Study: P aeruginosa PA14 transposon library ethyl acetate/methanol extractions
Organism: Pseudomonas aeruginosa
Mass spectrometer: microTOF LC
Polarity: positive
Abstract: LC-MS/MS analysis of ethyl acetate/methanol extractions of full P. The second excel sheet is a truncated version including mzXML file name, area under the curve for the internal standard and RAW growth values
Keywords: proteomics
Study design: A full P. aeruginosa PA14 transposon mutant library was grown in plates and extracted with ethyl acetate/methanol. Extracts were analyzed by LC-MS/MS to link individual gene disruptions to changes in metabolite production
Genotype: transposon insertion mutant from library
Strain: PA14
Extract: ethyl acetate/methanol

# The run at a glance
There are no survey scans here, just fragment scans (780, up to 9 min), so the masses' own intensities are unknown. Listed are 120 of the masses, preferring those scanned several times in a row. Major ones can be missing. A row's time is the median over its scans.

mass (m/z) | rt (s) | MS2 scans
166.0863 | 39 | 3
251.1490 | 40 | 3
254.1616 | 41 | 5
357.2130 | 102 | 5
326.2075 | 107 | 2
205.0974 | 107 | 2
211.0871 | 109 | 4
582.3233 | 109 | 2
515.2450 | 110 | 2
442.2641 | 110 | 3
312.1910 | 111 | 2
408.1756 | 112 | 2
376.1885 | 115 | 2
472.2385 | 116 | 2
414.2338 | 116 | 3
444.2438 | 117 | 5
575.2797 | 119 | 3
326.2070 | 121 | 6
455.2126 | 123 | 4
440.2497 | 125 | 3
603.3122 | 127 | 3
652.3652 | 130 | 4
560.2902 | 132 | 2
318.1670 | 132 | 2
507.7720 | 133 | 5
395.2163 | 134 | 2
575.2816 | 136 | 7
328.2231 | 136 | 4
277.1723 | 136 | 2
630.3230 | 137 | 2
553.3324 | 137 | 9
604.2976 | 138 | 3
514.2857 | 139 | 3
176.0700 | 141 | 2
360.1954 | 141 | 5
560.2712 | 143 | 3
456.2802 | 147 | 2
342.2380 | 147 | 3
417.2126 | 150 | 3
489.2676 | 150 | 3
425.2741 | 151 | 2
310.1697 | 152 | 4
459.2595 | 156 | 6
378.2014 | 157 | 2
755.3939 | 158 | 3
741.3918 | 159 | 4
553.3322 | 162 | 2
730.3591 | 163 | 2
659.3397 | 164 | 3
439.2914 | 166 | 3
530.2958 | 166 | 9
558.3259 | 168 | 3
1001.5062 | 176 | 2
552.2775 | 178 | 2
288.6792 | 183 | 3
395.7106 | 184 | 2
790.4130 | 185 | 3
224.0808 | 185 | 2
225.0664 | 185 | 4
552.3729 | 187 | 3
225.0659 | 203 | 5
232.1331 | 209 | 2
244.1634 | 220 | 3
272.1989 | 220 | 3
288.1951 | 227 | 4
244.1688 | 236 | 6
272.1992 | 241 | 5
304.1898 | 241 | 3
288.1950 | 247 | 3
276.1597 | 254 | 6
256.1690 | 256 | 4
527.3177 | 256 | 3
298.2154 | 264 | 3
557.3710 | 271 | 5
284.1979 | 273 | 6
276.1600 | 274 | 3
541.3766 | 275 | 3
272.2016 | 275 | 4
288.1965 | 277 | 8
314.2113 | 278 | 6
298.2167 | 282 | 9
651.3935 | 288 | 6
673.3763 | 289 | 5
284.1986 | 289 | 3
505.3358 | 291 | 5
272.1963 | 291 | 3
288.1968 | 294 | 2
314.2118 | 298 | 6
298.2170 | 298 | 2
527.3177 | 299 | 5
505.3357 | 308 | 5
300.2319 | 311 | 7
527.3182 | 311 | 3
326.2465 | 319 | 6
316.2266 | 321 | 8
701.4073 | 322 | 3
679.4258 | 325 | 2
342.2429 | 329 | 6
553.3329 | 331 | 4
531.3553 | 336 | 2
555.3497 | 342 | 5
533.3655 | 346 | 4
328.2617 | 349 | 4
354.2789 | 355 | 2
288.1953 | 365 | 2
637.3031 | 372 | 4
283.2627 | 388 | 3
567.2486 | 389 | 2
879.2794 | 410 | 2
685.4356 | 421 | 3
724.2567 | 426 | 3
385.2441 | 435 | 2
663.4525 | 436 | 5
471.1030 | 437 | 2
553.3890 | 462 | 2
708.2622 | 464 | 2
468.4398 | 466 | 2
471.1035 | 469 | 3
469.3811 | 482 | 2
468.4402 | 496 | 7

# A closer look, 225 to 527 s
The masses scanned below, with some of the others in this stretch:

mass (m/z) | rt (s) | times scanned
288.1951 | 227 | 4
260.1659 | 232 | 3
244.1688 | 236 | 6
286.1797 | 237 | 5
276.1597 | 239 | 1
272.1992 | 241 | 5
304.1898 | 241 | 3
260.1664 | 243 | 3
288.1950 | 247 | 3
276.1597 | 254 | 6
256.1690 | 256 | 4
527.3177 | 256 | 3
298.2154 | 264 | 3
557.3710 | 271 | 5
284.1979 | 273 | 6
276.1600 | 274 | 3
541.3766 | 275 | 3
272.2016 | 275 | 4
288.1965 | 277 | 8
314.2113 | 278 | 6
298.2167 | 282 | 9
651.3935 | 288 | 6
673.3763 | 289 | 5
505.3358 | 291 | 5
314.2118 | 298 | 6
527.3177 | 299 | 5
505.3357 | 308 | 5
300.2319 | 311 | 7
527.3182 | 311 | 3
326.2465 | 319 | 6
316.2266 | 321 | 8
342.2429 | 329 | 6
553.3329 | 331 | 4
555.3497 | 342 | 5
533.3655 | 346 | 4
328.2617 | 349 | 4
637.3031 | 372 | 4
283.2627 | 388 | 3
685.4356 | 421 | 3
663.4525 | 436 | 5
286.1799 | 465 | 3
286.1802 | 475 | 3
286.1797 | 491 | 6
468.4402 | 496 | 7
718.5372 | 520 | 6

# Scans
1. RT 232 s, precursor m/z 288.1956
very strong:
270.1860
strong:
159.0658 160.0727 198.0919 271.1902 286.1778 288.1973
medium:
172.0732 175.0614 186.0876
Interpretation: Best ion formula, uncertain: C18H26NO2+. A better scan would help confirm this.

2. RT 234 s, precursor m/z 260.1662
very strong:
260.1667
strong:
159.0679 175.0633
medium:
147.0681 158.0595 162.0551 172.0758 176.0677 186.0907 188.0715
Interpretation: Probably not a sample metabolite as such: calcium adduct ion, CaC15H26N+. (p = 0.70)

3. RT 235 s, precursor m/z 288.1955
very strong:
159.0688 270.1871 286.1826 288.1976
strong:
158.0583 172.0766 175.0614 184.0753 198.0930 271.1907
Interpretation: Best ion formula, uncertain: C18H26NO2+. A better scan would help confirm this. (p = 0.59).
Annotated peaks: 288.1976 = C18H26NO2+ (precursor); 270.1871 = C18H24NO+ (loss of H2O); 172.0766 = C11H10NO+; 158.0583 = C10H8NO+

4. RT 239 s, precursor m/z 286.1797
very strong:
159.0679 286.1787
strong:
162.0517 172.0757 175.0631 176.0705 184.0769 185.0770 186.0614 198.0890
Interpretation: [M+H]+ of C18H23NO2; a weak lead is CCCCCC=CCc1c(C)c(O)c2ccccc2[n+]1[O-] or something close to it. (p = 0.66). Class: Quinolines and derivatives.
Candidates for C18H23NO2 [M+H]+, with the chance of each: 0.43 CCCCCC=CCc1c(C)c(O)c2ccccc2[n+]1[O-]; 0.57 something else
Annotated peaks: 286.1787 = C18H24NO2+ (precursor); 198.0890 = C13H12NO+ (loss of C5H12O); 184.0769 = C12H10NO+; 176.0705 = C10H10NO2+; 172.0757 = C11H10NO+

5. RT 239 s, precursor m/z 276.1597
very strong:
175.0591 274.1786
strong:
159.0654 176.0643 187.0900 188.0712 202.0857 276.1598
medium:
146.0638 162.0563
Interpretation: Best ion formula, uncertain: C16H22NO3+. A better scan would help confirm this. Much of the strong signal is not assigned to this ion.

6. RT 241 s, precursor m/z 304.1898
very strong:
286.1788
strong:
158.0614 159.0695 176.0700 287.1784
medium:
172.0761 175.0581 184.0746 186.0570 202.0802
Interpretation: Best ion formula, uncertain: C18H26NO3+. A better scan would help confirm this. (p = 0.74).
Annotated peaks: 286.1788 = C18H24NO2+ (loss of H2O); 176.0700 = C10H10NO2+; 172.0761 = C11H10NO+; 158.0614 = C10H8NO+

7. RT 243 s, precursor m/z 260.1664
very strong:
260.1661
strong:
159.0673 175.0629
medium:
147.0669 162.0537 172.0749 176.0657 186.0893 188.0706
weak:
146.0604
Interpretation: Probably not a sample metabolite as such: calcium adduct ion, CaC15H26N+. (p = 0.70)

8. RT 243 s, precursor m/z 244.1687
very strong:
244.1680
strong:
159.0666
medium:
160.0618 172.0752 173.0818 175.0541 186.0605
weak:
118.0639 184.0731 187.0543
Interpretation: C16H22NO+; most likely C16H21NO as [M+H]+. No structure assigned. (p = 0.82). Class: Quinolines and derivatives.
Candidates for C16H21NO [M+H]+, with the chance of each: 0.07 HHQ, CCCCCCCc1cc(=O)c2ccccc2[nH]1; 0.04 2-(5-methylhexyl)-1H-quinolin-4-one, CC(C)CCCCc1cc(=O)c2ccccc2[nH]1; 0.89 something else
Annotated peaks: 244.1680 = C16H22NO+ (precursor); 172.0752 = C11H10NO+ (loss of C5H12); 118.0639 = C8H8N+

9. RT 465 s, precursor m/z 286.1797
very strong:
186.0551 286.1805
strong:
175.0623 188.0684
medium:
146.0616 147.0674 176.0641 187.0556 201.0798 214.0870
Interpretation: C18H24NO2+; most likely C18H23NO2 as [M+H]+. No structure assigned. (p = 0.96). Class: Quinolines and derivatives.
Candidates for C18H23NO2 [M+H]+, with the chance of each: 0.31 1-hydroxy-2-(non-1-en-1-yl)quinolin-4-one, CCCCCCCC=Cc1cc(=O)c2ccccc2n1O; 0.09 CCCCCCCC=Cc1[nH]c2ccccc2c(=O)c1O (in silico); 0.60 something else
Annotated peaks: 286.1805 = C18H24NO2+ (precursor); 214.0870 = C13H12NO2+ (loss of C5H12); 188.0684 = C11H10NO2+ (loss of C7H14); 186.0551 = C11H8NO2+; 146.0616 = C9H8NO+

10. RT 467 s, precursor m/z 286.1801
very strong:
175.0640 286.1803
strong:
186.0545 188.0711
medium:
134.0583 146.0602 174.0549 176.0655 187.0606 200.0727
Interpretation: C18H24NO2+; most likely C18H23NO2 as [M+H]+. No structure assigned. (p = 0.94). Class: Quinolines and derivatives.
Annotated peaks: 286.1803 = C18H24NO2+ (precursor); 200.0727 = C12H10NO2+ (loss of C6H14); 188.0711 = C11H10NO2+ (loss of C7H14); 186.0545 = C11H8NO2+; 174.0549 = C10H8NO2+; 146.0602 = C9H8NO+; 134.0583 = C8H8NO+

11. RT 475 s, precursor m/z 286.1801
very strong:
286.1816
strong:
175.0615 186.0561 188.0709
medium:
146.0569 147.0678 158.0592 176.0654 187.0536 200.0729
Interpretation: C18H24NO2+; most likely C18H23NO2 as [M+H]+. No structure assigned. (p = 0.95). Class: Quinolines and derivatives.
Annotated peaks: 286.1816 = C18H24NO2+ (precursor); 200.0729 = C12H10NO2+ (loss of C6H14); 188.0709 = C11H10NO2+ (loss of C7H14); 186.0561 = C11H8NO2+; 158.0592 = C10H8NO+

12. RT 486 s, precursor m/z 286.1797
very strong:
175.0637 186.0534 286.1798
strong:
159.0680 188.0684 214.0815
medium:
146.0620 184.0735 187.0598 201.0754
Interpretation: C18H24NO2+; most likely C18H23NO2 as [M+H]+. No structure assigned. (p = 0.92). Class: Quinolines and derivatives.
Annotated peaks: 286.1798 = C18H24NO2+ (precursor); 188.0684 = C11H10NO2+ (loss of C7H14); 186.0534 = C11H8NO2+

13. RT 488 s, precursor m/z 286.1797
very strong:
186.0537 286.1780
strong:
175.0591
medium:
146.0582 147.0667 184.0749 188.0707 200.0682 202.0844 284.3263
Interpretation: C18H24NO2+; most likely C18H23NO2 as [M+H]+. No structure assigned. (p = 0.91). Class: Quinolines and derivatives.
Annotated peaks: 286.1780 = C18H24NO2+ (precursor); 202.0844 = C12H12NO2+ (loss of C6H12); 200.0682 = C12H10NO2+ (loss of C6H14); 188.0707 = C11H10NO2+ (loss of C7H14); 186.0537 = C11H8NO2+; 184.0749 = C12H10NO+; 146.0582 = C9H8NO+

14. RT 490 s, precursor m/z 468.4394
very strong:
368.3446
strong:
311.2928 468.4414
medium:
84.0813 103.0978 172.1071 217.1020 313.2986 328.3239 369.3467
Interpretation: Ion formula C29H58NO3+; adduct and structure open. (p = 1.00). Class: Fatty Acyls.
Annotated peaks: 468.4414 = C29H58NO3+ (precursor); 328.3239 = C20H42NO2+; 311.2928 = C20H39O2+; 84.0813 = C5H10N+

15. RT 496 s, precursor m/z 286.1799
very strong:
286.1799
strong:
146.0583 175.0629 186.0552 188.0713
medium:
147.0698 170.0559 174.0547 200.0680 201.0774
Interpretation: C18H24NO2+; most likely C18H23NO2 as [M+H]+. No structure assigned. (p = 0.93). Class: Quinolines and derivatives.
Annotated peaks: 286.1799 = C18H24NO2+ (precursor); 188.0713 = C11H10NO2+ (loss of C7H14); 186.0552 = C11H8NO2+; 174.0547 = C10H8NO2+; 146.0583 = C9H8NO+

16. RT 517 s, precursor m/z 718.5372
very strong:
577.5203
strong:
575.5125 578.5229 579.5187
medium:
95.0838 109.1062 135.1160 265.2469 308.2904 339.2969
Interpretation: C39H77NO8P+; most likely C39H76NO8P as [M+H]+. No structure assigned. (p = 0.94). Class: Glycerophospholipids.
Annotated peaks: 577.5203 = C37H69O4+; 575.5125 = C34H72O4P+; 135.1160 = C10H15+; 95.0838 = C7H11+

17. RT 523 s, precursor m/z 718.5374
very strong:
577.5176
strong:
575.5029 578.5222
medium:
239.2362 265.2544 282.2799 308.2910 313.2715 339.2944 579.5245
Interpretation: C39H77NO8P+; most likely C39H76NO8P as [M+H]+. No structure assigned. (p = 0.94). Class: Glycerophospholipids.
Annotated peaks: 577.5176 = C37H69O4+; 575.5029 = C37H67O4+; 313.2715 = C19H37O3+; 282.2799 = C18H36NO+; 265.2544 = C18H33O+; 239.2362 = C16H31O+

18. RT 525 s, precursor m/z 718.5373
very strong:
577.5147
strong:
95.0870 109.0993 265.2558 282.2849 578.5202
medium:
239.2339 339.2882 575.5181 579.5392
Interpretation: Ion formula C39H77NO8P+; adduct and structure open. (p = 1.00). Class: Glycerophospholipids.
Annotated peaks: 579.5392 = C37H71O4+; 339.2882 = C21H39O3+; 109.0993 = C8H13+; 95.0870 = C7H11+

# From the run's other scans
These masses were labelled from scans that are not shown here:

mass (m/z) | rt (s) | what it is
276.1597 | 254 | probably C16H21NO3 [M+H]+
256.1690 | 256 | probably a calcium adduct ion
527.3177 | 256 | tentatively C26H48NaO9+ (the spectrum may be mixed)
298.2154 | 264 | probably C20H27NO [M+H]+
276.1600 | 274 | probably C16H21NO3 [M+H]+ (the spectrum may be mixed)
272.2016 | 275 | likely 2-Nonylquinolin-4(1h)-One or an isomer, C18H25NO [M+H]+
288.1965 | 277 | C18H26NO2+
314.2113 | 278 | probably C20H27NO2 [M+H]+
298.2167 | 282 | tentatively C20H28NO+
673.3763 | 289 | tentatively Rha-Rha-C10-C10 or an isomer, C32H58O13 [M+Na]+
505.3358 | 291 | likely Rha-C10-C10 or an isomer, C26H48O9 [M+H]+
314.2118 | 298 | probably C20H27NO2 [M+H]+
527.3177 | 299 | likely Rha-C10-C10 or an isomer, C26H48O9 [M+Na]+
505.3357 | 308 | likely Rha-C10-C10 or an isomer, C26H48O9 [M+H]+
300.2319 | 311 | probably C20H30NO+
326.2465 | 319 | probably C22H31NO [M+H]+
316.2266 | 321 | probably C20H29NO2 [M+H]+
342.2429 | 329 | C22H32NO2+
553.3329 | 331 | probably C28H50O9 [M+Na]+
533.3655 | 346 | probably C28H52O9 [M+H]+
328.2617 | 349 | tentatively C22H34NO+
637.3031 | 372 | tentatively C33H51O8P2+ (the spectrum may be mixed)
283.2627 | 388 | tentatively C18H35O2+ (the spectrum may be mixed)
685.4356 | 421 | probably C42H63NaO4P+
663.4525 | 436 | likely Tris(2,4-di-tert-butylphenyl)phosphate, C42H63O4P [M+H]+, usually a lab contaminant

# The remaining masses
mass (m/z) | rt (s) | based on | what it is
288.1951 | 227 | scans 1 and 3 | tentatively C18H26NO2+
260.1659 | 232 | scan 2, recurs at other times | probably a calcium adduct ion (perhaps background, or a peak's tail)
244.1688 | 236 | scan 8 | probably C16H21NO [M+H]+
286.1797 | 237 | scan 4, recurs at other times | tentatively CCCCCC=CCc1c(C)c(O)c2ccccc2[n+]1[O-] or an isomer, C18H23NO2 [M+H]+ (perhaps background, or a peak's tail)
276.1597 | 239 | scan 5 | tentatively C16H22NO3+ (the spectrum may be mixed)
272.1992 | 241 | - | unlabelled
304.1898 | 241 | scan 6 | tentatively C18H26NO3+
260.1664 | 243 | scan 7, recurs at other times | probably a calcium adduct ion (perhaps background, or a peak's tail)
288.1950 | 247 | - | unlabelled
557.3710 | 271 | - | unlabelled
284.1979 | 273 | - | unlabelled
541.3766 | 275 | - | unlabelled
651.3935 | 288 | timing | probably [M+H]+ of the molecule that gives 673.3763 (tentatively Rha-Rha-C10-C10 or an isomer)
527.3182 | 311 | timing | probably [M+Na]+ of the molecule that gives 505.3357 (likely Rha-C10-C10 or an isomer)
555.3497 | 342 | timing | probably [M+Na]+ of the molecule that gives 533.3655 (C28H52O9)
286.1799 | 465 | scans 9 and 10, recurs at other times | probably C18H23NO2 [M+H]+ (perhaps background, or a peak's tail)
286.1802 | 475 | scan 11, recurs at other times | probably C18H23NO2 [M+H]+ (perhaps background, or a peak's tail)
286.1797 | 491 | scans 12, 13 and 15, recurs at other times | probably C18H23NO2 [M+H]+ (perhaps background, or a peak's tail)
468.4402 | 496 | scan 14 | C29H58NO3+
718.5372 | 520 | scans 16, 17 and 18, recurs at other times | probably C39H76NO8P [M+H]+ (perhaps background, or a peak's tail)

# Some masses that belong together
- At 289 s, 2 masses probably come from one molecule, tentatively Rha-Rha-C10-C10 or an isomer (C32H58O13): 673.3763 [M+Na]+ and 651.3935 [M+H]+.
- At 308 s, 2 masses probably come from one molecule, likely Rha-C10-C10 or an isomer (C26H48O9): 505.3357 [M+H]+ and 527.3182 [M+Na]+.
- At 346 s, 2 masses probably come from one molecule, C28H52O9: 533.3655 [M+H]+ and 555.3497 [M+Na]+.